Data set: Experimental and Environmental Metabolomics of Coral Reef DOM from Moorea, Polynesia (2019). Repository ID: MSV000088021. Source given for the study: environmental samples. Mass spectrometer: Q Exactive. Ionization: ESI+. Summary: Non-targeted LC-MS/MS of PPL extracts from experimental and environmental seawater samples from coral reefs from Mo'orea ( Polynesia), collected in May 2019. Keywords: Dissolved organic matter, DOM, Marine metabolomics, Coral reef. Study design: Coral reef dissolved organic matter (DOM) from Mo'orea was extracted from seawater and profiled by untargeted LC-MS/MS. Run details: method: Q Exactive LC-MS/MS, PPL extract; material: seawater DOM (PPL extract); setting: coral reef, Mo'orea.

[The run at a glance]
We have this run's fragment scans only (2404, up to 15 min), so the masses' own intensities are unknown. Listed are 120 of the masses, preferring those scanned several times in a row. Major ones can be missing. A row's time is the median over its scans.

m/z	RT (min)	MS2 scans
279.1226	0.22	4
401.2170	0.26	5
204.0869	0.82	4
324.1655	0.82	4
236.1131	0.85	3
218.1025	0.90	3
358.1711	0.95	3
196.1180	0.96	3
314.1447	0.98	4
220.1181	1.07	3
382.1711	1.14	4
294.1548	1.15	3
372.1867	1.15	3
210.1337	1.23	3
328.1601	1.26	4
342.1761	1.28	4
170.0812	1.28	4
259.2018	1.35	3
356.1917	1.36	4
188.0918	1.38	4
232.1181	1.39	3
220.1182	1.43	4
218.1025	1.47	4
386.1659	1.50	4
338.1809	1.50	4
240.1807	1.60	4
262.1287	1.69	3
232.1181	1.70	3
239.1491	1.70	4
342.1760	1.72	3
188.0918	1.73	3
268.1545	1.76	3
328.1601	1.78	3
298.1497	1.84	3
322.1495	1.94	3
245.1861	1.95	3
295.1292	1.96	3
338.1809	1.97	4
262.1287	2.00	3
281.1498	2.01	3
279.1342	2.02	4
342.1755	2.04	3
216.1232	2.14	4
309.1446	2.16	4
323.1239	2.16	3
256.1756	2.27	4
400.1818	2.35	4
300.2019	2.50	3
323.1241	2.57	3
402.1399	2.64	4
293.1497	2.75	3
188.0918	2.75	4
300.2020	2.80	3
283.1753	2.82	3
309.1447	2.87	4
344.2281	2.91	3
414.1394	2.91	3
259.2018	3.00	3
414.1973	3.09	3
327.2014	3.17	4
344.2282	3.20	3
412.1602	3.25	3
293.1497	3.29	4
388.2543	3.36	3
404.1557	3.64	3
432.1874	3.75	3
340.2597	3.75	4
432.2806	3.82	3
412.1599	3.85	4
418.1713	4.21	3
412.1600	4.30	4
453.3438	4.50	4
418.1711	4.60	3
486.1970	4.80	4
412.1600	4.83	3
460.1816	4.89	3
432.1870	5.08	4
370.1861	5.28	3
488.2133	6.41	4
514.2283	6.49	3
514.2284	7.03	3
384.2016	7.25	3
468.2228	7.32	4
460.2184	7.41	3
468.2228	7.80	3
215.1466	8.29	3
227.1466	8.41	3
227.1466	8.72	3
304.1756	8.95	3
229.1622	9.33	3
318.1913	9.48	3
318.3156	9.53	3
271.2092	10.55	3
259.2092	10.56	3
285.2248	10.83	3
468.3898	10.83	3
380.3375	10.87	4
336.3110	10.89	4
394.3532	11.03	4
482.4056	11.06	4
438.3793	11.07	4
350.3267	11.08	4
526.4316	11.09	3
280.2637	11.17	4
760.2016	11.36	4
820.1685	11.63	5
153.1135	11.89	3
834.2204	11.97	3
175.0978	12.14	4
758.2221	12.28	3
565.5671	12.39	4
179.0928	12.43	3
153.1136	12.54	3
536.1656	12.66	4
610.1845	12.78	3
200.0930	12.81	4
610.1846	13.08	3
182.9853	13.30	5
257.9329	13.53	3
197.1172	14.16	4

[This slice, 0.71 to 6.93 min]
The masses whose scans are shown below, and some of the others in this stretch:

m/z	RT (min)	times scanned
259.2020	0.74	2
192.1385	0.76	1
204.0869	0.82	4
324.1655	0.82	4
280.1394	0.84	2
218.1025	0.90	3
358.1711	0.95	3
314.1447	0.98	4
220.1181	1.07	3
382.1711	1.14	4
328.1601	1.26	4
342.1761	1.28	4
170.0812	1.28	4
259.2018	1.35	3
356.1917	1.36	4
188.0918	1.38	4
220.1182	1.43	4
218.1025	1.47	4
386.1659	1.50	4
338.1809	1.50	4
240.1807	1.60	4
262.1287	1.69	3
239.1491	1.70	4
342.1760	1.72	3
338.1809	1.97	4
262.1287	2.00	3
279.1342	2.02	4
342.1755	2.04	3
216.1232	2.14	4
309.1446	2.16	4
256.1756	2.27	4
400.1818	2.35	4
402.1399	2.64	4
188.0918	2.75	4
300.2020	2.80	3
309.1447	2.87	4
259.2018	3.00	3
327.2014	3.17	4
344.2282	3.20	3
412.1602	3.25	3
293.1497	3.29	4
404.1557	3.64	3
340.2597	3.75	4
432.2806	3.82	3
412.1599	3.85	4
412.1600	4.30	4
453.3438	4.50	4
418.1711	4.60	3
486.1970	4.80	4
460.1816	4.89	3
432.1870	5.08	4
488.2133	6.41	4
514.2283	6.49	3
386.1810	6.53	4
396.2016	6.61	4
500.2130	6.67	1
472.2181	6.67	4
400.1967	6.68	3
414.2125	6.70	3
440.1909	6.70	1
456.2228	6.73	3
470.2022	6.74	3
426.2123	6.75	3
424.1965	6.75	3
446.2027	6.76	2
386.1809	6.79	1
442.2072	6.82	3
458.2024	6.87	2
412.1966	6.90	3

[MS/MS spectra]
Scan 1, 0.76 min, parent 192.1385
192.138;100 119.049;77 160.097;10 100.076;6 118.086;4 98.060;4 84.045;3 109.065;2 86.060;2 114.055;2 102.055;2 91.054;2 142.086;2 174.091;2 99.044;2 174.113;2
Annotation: The ion is C12H18NO+. Class: Benzene and substituted derivatives.
Peaks: 84.045 C4H6NO+ loss of C8H12; 98.060 C5H8NO+ loss of C7H10; 100.076 C5H10NO+ loss of C7H8; 119.049 C8H7O+ loss of C4H11N; 192.138 C12H18NO+ (precursor)

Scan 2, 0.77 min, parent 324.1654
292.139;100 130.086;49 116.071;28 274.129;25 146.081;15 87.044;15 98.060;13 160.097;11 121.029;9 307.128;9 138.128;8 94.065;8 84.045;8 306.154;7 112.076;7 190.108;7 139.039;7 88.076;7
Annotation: The ion is C13H26NO8+. Class: Organooxygen compounds.
Peaks: 84.045 C4H6NO+; 87.044 C4H7O2+; 88.076 C4H10NO+; 94.065 C6H8N+; 98.060 C5H8NO+; 112.076 C6H10NO+; 116.071 C5H10NO2+; 121.029 C7H5O2+; 130.086 C6H12NO2+ loss of C7H14O6; 138.128 C9H16N+ loss of C4H10O8; 139.039 C7H7O3+; 146.081 C6H12NO3+ loss of C7H14O5; 160.097 C7H14NO3+ loss of C6H12O5; 190.108 C8H16NO4+ loss of C5H10O4; 274.129 C12H20NO6+; 292.139 C12H22NO7+ loss of CH4O; 306.154 C13H24NO7+ loss of H2O

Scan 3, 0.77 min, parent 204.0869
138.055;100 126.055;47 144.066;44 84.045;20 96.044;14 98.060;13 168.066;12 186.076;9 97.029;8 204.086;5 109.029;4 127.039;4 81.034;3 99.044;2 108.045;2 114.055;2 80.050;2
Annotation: The ion is C8H14NO5+. May be an in-source fragment.
Peaks: 84.045 C4H6NO+ loss of C4H8O4; 96.044 C5H6NO+ loss of C3H8O4; 97.029 C5H5O2+ loss of C3H9NO3; 98.060 C5H8NO+ loss of C3H6O4; 109.029 C6H5O2+; 126.055 C6H8NO2+ loss of C2H6O3; 138.055 C7H8NO2+; 144.066 C6H10NO3+ loss of C2H4O2; 168.066 C8H10NO3+ loss of 2 H2O; 186.076 C8H12NO4+ loss of H2O; 204.086 C8H14NO5+ (precursor)

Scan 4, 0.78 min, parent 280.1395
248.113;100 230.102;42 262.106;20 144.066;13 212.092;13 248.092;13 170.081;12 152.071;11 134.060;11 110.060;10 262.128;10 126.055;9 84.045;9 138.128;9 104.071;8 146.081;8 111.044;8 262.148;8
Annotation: Best ion formula, uncertain: C11H22NO7+.
Peaks: 84.045 C4H6NO+ loss of C7H16O6; 104.071 C4H10NO2+ loss of C7H12O5; 110.060 C6H8NO+; 111.044 C6H7O2+; 126.055 C6H8NO2+; 134.060 C8H8NO+; 138.128 C9H16N+ loss of C2H6O7; 144.066 C6H10NO3+ loss of C5H12O4; 146.081 C6H12NO3+ loss of C5H10O4; 152.071 C8H10NO2+; 170.081 C8H12NO3+; 212.092 C10H14NO4+; 230.102 C10H16NO5+; 248.113 C10H18NO6+ loss of CH4O; 262.128 C11H20NO6+ loss of H2O

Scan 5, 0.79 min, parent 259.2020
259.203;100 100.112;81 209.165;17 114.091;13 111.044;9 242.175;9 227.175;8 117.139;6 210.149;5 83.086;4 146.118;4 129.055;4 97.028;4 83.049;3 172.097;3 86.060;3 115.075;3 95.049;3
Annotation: Ion C13H27N2O3+, likely [M+H]+ of C13H26N2O3; structure open.
Ranked candidates for C13H26N2O3 [M+H]+: 0.45 methyl 6-(6-aminohexylamino)-6-oxohexanoate, COC(=O)CCCCC(=O)NCCCCCCN; 0.18 7-(6-aminohexylamino)-7-oxoheptanoic acid, NCCCCCCNC(=O)CCCCCC(=O)O; 0.37 none of these
Peaks: 83.049 C5H7O+ loss of C8H20N2O2; 83.086 C6H11+ loss of C7H16N2O3; 97.028 C5H5O2+; 100.112 C6H14N+ loss of C7H13NO3; 111.044 C6H7O2+; 114.091 C6H12NO+ loss of C7H15NO2; 117.139 C6H17N2+ loss of C7H10O3; 129.055 C6H9O3+ loss of C7H18N2; 146.118 C7H16NO2+ loss of C6H11NO; 209.165 C12H21N2O+; 210.149 C12H20NO2+; 227.175 C12H23N2O2+ loss of CH4O; 242.175 C13H24NO3+ loss of NH3; 259.203 C13H27N2O3+ (precursor)

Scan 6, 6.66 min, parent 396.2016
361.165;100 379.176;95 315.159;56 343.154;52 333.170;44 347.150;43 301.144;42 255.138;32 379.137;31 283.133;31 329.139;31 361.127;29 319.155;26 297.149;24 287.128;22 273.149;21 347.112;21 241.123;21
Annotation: Ion C20H30NO7+, likely [M+NH4]+ of C20H26O7; structure open.
Peaks: 255.138 C17H19O2+; 273.149 C17H21O3+ loss of C3H9NO4; 283.133 C18H19O3+; 287.128 C17H19O4+; 297.149 C19H21O3+; 301.144 C18H21O4+; 315.159 C19H23O4+; 319.155 C18H23O5+ loss of C2H7NO2; 329.139 C19H21O5+; 333.170 C19H25O5+ loss of CH5NO2; 343.154 C20H23O5+ loss of 2 H2O + NH3; 347.150 C19H23O6+; 361.165 C20H25O6+ loss of H2O + NH3; 379.176 C20H27O7+ loss of NH3

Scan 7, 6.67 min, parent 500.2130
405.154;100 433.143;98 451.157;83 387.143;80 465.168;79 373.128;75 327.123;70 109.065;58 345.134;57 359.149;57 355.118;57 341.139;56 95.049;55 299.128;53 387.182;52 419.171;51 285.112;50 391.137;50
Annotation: Ion C23H34NO11+, likely [M+NH4]+ of C23H30O11; structure open.
Peaks: 95.049 C6H7O+; 109.065 C7H9O+; 341.139 C20H21O5+; 355.118 C20H19O6+; 359.149 C20H23O6+; 373.128 C20H21O7+; 387.143 C21H23O7+; 405.154 C21H25O8+; 419.171 C22H27O8+

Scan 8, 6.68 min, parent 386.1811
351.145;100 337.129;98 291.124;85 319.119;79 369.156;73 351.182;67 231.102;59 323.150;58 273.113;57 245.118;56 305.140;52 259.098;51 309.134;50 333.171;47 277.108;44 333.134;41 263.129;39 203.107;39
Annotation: Ion C18H28NO8+, likely [M+NH4]+ of C18H24O8; structure open.
Peaks: 203.107 C13H15O2+ loss of C5H13NO6; 245.118 C15H17O3+; 259.098 C15H15O4+; 263.129 C15H19O4+ loss of C3H9NO4; 273.113 C16H17O4+; 277.108 C15H17O5+; 291.124 C16H19O5+; 305.140 C17H21O5+; 309.134 C16H21O6+ loss of C2H7NO2; 319.119 C17H19O6+; 323.150 C17H23O6+ loss of CH5NO2; 333.134 C18H21O6+ loss of 2 H2O + NH3; 337.129 C17H21O7+; 351.145 C18H23O7+ loss of H2O + NH3; 369.156 C18H25O8+ loss of NH3

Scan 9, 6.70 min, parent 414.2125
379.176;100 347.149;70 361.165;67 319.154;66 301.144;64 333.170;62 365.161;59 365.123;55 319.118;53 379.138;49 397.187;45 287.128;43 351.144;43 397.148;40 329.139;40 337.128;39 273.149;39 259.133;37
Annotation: Ion C20H32NO8+, likely [M+NH4]+ of C20H28O8; structure open.
Peaks: 273.149 C17H21O3+; 287.128 C17H19O4+; 301.144 C18H21O4+; 319.118 C17H19O6+; 319.154 C18H23O5+; 329.139 C19H21O5+; 333.170 C19H25O5+; 337.128 C17H21O7+; 347.149 C19H23O6+; 351.144 C18H23O7+; 361.165 C20H25O6+ loss of 2 H2O + NH3; 365.161 C19H25O7+; 379.176 C20H27O7+ loss of H2O + NH3; 397.187 C20H29O8+ loss of NH3

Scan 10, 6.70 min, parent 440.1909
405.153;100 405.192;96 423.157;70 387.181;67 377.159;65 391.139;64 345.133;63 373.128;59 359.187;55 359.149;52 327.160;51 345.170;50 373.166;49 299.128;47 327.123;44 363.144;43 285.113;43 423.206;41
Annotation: The ion is C21H30NO9+.
Peaks: 299.128 C18H19O4+; 327.123 C19H19O5+; 327.160 C20H23O4+; 345.133 C19H21O6+; 345.170 C20H25O5+ loss of CH5NO4; 359.149 C20H23O6+; 363.144 C19H23O7+ loss of C2H7NO2; 373.128 C20H21O7+; 377.159 C20H25O7+ loss of CH5NO2; 391.139 C20H23O8+; 405.153 C21H25O8+ loss of H2O + NH3

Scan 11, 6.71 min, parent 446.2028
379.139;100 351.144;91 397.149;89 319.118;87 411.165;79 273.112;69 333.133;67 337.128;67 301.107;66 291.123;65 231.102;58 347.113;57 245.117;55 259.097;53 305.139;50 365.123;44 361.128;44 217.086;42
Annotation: Ion C20H32NO10+, likely [M+NH4]+ of C20H28O10; structure open.
Peaks: 217.086 C13H13O3+; 231.102 C14H15O3+; 245.117 C15H17O3+; 301.107 C17H17O5+; 305.139 C17H21O5+; 319.118 C17H19O6+; 333.133 C18H21O6+; 337.128 C17H21O7+; 347.113 C18H19O7+; 351.144 C18H23O7+; 361.128 C19H21O7+; 365.123 C18H21O8+; 379.139 C19H23O8+; 397.149 C19H25O9+; 411.165 C20H27O9+ loss of H2O + NH3

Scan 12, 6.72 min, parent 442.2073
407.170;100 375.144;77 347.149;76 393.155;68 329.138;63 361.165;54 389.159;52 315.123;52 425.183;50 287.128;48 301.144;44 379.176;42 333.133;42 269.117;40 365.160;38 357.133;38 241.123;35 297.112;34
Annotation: Ion C21H32NO9+, likely [M+NH4]+ of C21H28O9; structure open.
Peaks: 241.123 C16H17O2+; 297.112 C18H17O4+; 301.144 C18H21O4+; 315.123 C18H19O5+; 329.138 C19H21O5+; 333.133 C18H21O6+; 347.149 C19H23O6+; 357.133 C20H21O6+; 361.165 C20H25O6+; 365.160 C19H25O7+ loss of C2H7NO2; 375.144 C20H23O7+; 379.176 C20H27O7+ loss of CH5NO2; 389.159 C21H25O7+ loss of 2 H2O + NH3; 393.155 C20H25O8+; 407.170 C21H27O8+ loss of H2O + NH3

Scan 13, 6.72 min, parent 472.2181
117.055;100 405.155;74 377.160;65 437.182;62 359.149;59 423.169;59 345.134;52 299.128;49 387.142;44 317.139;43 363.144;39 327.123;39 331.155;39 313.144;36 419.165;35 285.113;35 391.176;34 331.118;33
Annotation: The ion is C22H34NO10+.
Peaks: 117.055 C5H9O3+; 313.144 C19H21O4+; 327.123 C19H19O5+; 331.155 C19H23O5+; 345.134 C19H21O6+; 359.149 C20H23O6+; 363.144 C19H23O7+; 377.160 C20H25O7+; 391.176 C21H27O7+; 405.155 C21H25O8+; 437.182 C22H29O9+ loss of H2O + NH3

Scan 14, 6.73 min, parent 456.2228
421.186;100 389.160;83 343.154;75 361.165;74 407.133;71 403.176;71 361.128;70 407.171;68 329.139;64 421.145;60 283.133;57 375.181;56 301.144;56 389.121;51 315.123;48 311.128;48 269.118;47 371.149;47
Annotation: Ion C22H34NO9+, likely [M+NH4]+ of C22H30O9; structure open.
Peaks: 311.128 C19H19O4+; 329.139 C19H21O5+; 343.154 C20H23O5+; 361.128 C19H21O7+; 361.165 C20H25O6+; 371.149 C21H23O6+; 375.181 C21H27O6+; 389.160 C21H25O7+; 403.176 C22H27O7+ loss of 2 H2O + NH3; 407.171 C21H27O8+; 421.186 C22H29O8+ loss of H2O + NH3

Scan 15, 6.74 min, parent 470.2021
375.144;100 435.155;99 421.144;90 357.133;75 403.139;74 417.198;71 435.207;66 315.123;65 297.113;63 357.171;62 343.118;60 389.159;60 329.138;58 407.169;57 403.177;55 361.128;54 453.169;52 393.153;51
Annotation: Ion C22H32NO10+, likely [M+NH4]+ of C22H28O10; structure open.
Peaks: 329.138 C19H21O5+; 343.118 C19H19O6+; 357.133 C20H21O6+; 357.171 C21H25O5+; 361.128 C19H21O7+; 375.144 C20H23O7+; 389.159 C21H25O7+; 403.139 C21H23O8+

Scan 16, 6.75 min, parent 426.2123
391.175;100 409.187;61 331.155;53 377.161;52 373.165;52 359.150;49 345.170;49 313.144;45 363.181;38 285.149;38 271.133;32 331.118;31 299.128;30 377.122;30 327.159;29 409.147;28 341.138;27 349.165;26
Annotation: Ion C21H32NO8+, likely [M+NH4]+ of C21H28O8; structure open.
Peaks: 285.149 C18H21O3+; 299.128 C18H19O4+; 313.144 C19H21O4+; 327.159 C20H23O4+; 331.118 C18H19O6+; 331.155 C19H23O5+; 341.138 C20H21O5+; 345.170 C20H25O5+; 349.165 C19H25O6+ loss of C2H7NO2; 359.150 C20H23O6+; 363.181 C20H27O6+ loss of CH5NO2; 373.165 C21H25O6+ loss of 2 H2O + NH3; 377.161 C20H25O7+; 391.175 C21H27O7+ loss of H2O + NH3; 409.187 C21H29O8+ loss of NH3

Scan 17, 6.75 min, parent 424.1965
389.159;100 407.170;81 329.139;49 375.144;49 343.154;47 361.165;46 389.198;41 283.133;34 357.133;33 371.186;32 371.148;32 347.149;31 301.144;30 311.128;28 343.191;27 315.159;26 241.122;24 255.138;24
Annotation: Ion C21H30NO8+, likely [M+NH4]+ of C21H26O8; structure open.
Peaks: 241.122 C16H17O2+ loss of C5H13NO6; 255.138 C17H19O2+ loss of C4H11NO6; 283.133 C18H19O3+; 301.144 C18H21O4+ loss of C3H9NO4; 311.128 C19H19O4+; 315.159 C19H23O4+ loss of C2H7NO4; 329.139 C19H21O5+; 343.154 C20H23O5+; 347.149 C19H23O6+ loss of C2H7NO2; 357.133 C20H21O6+; 361.165 C20H25O6+ loss of CH5NO2; 371.148 C21H23O6+ loss of 2 H2O + NH3; 375.144 C20H23O7+; 389.159 C21H25O7+ loss of H2O + NH3; 407.170 C21H27O8+ loss of NH3

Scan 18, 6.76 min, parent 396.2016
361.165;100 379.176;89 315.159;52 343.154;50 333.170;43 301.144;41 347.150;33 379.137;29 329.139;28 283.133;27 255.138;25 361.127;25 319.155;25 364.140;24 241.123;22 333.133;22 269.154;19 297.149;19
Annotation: Ion C20H30NO7+, likely [M+NH4]+ of C20H26O7; structure open.
Peaks: 255.138 C17H19O2+; 269.154 C18H21O2+; 283.133 C18H19O3+; 297.149 C19H21O3+; 301.144 C18H21O4+; 315.159 C19H23O4+; 319.155 C18H23O5+ loss of C2H7NO2; 329.139 C19H21O5+; 333.133 C18H21O6+; 333.170 C19H25O5+ loss of CH5NO2; 343.154 C20H23O5+ loss of 2 H2O + NH3; 347.150 C19H23O6+; 361.165 C20H25O6+ loss of H2O + NH3; 379.176 C20H27O7+ loss of NH3

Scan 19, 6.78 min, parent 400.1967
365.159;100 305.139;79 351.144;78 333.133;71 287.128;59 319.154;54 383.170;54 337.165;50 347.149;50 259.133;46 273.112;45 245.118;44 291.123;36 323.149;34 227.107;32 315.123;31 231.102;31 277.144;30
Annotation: Ion C19H30NO8+, likely [M+NH4]+ of C19H26O8; structure open.
Peaks: 259.133 C16H19O3+; 273.112 C16H17O4+; 277.144 C16H21O4+ loss of C3H9NO4; 287.128 C17H19O4+; 291.123 C16H19O5+; 305.139 C17H21O5+; 315.123 C18H19O5+; 319.154 C18H23O5+; 323.149 C17H23O6+ loss of C2H7NO2; 333.133 C18H21O6+; 337.165 C18H25O6+ loss of CH5NO2; 347.149 C19H23O6+ loss of 2 H2O + NH3; 351.144 C18H23O7+; 365.159 C19H25O7+ loss of H2O + NH3; 383.170 C19H27O8+ loss of NH3

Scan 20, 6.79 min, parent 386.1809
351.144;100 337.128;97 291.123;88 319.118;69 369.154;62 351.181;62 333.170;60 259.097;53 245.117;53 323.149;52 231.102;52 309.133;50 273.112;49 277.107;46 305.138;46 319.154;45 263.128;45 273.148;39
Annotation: Ion C18H28NO8+, likely [M+NH4]+ of C18H24O8; structure open.
Peaks: 245.117 C15H17O3+; 259.097 C15H15O4+; 263.128 C15H19O4+ loss of C3H9NO4; 273.112 C16H17O4+; 273.148 C17H21O3+; 277.107 C15H17O5+; 291.123 C16H19O5+; 305.138 C17H21O5+; 309.133 C16H21O6+ loss of C2H7NO2; 319.118 C17H19O6+; 323.149 C17H23O6+ loss of CH5NO2; 337.128 C17H21O7+; 351.144 C18H23O7+ loss of H2O + NH3; 369.154 C18H25O8+ loss of NH3

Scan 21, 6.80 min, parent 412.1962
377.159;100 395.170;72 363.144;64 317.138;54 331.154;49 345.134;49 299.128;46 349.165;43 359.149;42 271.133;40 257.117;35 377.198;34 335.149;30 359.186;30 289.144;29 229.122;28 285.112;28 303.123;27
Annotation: Ion C20H30NO8+, likely [M+NH4]+ of C20H26O8; structure open.
Peaks: 229.122 C15H17O2+ loss of C5H13NO6; 271.133 C17H19O3+; 285.112 C17H17O4+; 289.144 C17H21O4+ loss of C3H9NO4; 299.128 C18H19O4+; 303.123 C17H19O5+; 317.138 C18H21O5+; 331.154 C19H23O5+; 335.149 C18H23O6+ loss of C2H7NO2; 345.134 C19H21O6+; 349.165 C19H25O6+ loss of CH5NO2; 359.149 C20H23O6+ loss of 2 H2O + NH3; 363.144 C19H23O7+; 377.159 C20H25O7+ loss of H2O + NH3; 395.170 C20H27O8+ loss of NH3

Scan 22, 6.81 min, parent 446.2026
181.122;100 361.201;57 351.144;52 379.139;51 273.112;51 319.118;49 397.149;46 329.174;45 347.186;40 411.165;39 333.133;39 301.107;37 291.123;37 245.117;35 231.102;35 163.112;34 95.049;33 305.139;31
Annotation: Ion C20H32NO10+, likely [M+NH4]+ of C20H28O10; structure open.
Peaks: 95.049 C6H7O+; 163.112 C11H15O+; 181.122 C11H17O2+; 231.102 C14H15O3+; 245.117 C15H17O3+; 301.107 C17H17O5+; 305.139 C17H21O5+; 319.118 C17H19O6+; 333.133 C18H21O6+; 351.144 C18H23O7+; 379.139 C19H23O8+; 397.149 C19H25O9+; 411.165 C20H27O9+ loss of H2O + NH3

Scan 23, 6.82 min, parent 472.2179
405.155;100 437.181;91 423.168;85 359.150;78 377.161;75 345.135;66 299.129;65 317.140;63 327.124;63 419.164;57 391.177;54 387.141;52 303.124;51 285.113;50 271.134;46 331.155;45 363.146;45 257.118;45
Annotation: The ion is C22H34NO10+.
Peaks: 257.118 C16H17O3+; 327.124 C19H19O5+; 331.155 C19H23O5+; 345.135 C19H21O6+; 359.150 C20H23O6+; 377.161 C20H25O7+; 405.155 C21H25O8+; 437.181 C22H29O9+ loss of H2O + NH3

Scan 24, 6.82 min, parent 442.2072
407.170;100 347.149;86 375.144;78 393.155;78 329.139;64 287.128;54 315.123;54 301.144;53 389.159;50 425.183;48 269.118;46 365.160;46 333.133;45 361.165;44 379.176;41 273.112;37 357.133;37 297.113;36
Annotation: Ion C21H32NO9+, likely [M+NH4]+ of C21H28O9; structure open.
Peaks: 297.113 C18H17O4+; 301.144 C18H21O4+; 315.123 C18H19O5+; 329.139 C19H21O5+; 333.133 C18H21O6+; 347.149 C19H23O6+; 357.133 C20H21O6+; 361.165 C20H25O6+; 365.160 C19H25O7+ loss of C2H7NO2; 375.144 C20H23O7+; 379.176 C20H27O7+ loss of CH5NO2; 389.159 C21H25O7+ loss of 2 H2O + NH3; 393.155 C20H25O8+; 407.170 C21H27O8+ loss of H2O + NH3

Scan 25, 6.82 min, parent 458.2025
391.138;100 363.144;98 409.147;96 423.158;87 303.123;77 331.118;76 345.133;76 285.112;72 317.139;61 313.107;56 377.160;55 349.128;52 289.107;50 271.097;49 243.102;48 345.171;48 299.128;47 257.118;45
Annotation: The ion is C21H32NO10+.
Peaks: 243.102 C15H15O3+; 299.128 C18H19O4+; 313.107 C18H17O5+; 317.139 C18H21O5+; 331.118 C18H19O6+; 345.133 C19H21O6+; 345.171 C20H25O5+; 349.128 C18H21O7+; 363.144 C19H23O7+; 377.160 C20H25O7+; 391.138 C20H23O8+

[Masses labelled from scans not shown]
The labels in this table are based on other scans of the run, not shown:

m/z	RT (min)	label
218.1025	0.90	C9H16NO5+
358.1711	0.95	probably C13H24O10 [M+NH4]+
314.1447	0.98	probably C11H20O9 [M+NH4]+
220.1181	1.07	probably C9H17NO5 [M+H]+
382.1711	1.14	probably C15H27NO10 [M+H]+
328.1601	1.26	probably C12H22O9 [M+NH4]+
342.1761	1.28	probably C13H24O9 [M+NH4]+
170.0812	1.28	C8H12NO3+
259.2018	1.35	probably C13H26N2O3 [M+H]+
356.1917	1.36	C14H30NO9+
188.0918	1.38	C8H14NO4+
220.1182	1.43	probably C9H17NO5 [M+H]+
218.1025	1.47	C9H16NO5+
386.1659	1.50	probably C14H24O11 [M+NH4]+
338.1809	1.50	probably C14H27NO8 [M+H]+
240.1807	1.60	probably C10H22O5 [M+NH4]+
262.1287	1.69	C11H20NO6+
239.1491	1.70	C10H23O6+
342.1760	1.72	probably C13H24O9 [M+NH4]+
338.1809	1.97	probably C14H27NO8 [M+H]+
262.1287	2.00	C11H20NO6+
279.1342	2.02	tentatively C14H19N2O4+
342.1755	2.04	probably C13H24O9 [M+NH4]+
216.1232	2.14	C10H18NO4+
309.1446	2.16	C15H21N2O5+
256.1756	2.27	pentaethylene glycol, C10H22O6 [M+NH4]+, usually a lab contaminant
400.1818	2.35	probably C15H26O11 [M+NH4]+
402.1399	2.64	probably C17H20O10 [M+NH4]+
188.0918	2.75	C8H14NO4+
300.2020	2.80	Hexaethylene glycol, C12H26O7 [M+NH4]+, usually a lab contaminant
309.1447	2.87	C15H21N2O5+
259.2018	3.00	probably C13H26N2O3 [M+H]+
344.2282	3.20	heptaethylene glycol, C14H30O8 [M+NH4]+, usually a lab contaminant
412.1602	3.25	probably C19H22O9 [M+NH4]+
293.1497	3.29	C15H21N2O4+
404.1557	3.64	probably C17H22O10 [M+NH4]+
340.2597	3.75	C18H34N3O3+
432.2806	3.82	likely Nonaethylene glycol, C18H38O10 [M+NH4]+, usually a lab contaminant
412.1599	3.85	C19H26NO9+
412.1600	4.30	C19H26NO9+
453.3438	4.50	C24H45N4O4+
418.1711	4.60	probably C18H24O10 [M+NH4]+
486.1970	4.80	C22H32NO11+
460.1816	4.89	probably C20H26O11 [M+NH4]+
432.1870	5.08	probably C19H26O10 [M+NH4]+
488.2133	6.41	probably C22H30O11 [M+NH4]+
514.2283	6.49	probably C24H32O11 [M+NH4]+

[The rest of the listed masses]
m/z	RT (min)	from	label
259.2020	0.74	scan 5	probably C13H26N2O3 [M+H]+
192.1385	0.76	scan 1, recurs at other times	C12H18NO+ (perhaps background, or a peak's tail)
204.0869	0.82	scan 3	C8H14NO5+
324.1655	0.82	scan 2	C13H26NO8+
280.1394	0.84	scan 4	tentatively C11H22NO7+
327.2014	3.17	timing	probably [M+H]+ of the molecule that gives 344.2282 (heptaethylene glycol), usually a lab contaminant
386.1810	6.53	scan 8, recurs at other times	probably C18H24O8 [M+NH4]+ (perhaps background, or a peak's tail)
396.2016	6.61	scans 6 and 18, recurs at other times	probably C20H26O7 [M+NH4]+ (perhaps background, or a peak's tail)
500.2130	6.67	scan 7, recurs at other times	probably C23H30O11 [M+NH4]+ (perhaps background, or a peak's tail)
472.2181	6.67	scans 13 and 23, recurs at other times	C22H34NO10+ (perhaps background, or a peak's tail)
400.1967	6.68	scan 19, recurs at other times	probably C19H26O8 [M+NH4]+ (perhaps background, or a peak's tail)
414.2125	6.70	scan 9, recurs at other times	probably C20H28O8 [M+NH4]+ (perhaps background, or a peak's tail)
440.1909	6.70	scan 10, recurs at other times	C21H30NO9+ (perhaps background, or a peak's tail)
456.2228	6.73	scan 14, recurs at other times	probably C22H30O9 [M+NH4]+ (perhaps background, or a peak's tail)
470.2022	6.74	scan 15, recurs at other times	probably C22H28O10 [M+NH4]+ (perhaps background, or a peak's tail)
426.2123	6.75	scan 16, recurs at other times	probably C21H28O8 [M+NH4]+ (perhaps background, or a peak's tail)
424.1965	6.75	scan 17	probably C21H26O8 [M+NH4]+
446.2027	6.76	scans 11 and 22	probably C20H28O10 [M+NH4]+
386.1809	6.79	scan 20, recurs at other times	probably C18H24O8 [M+NH4]+ (perhaps background, or a peak's tail)
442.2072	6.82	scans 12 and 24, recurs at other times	probably C21H28O9 [M+NH4]+ (perhaps background, or a peak's tail)
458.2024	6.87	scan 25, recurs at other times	C21H32NO10+ (perhaps background, or a peak's tail)
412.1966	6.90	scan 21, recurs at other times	probably C20H26O8 [M+NH4]+ (perhaps background, or a peak's tail)

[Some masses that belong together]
- At 3.20 min, 2 masses probably come from one molecule, heptaethylene glycol (C14H30O8), usually a lab contaminant: 344.2282 [M+NH4]+ and 327.2014 [M+H]+.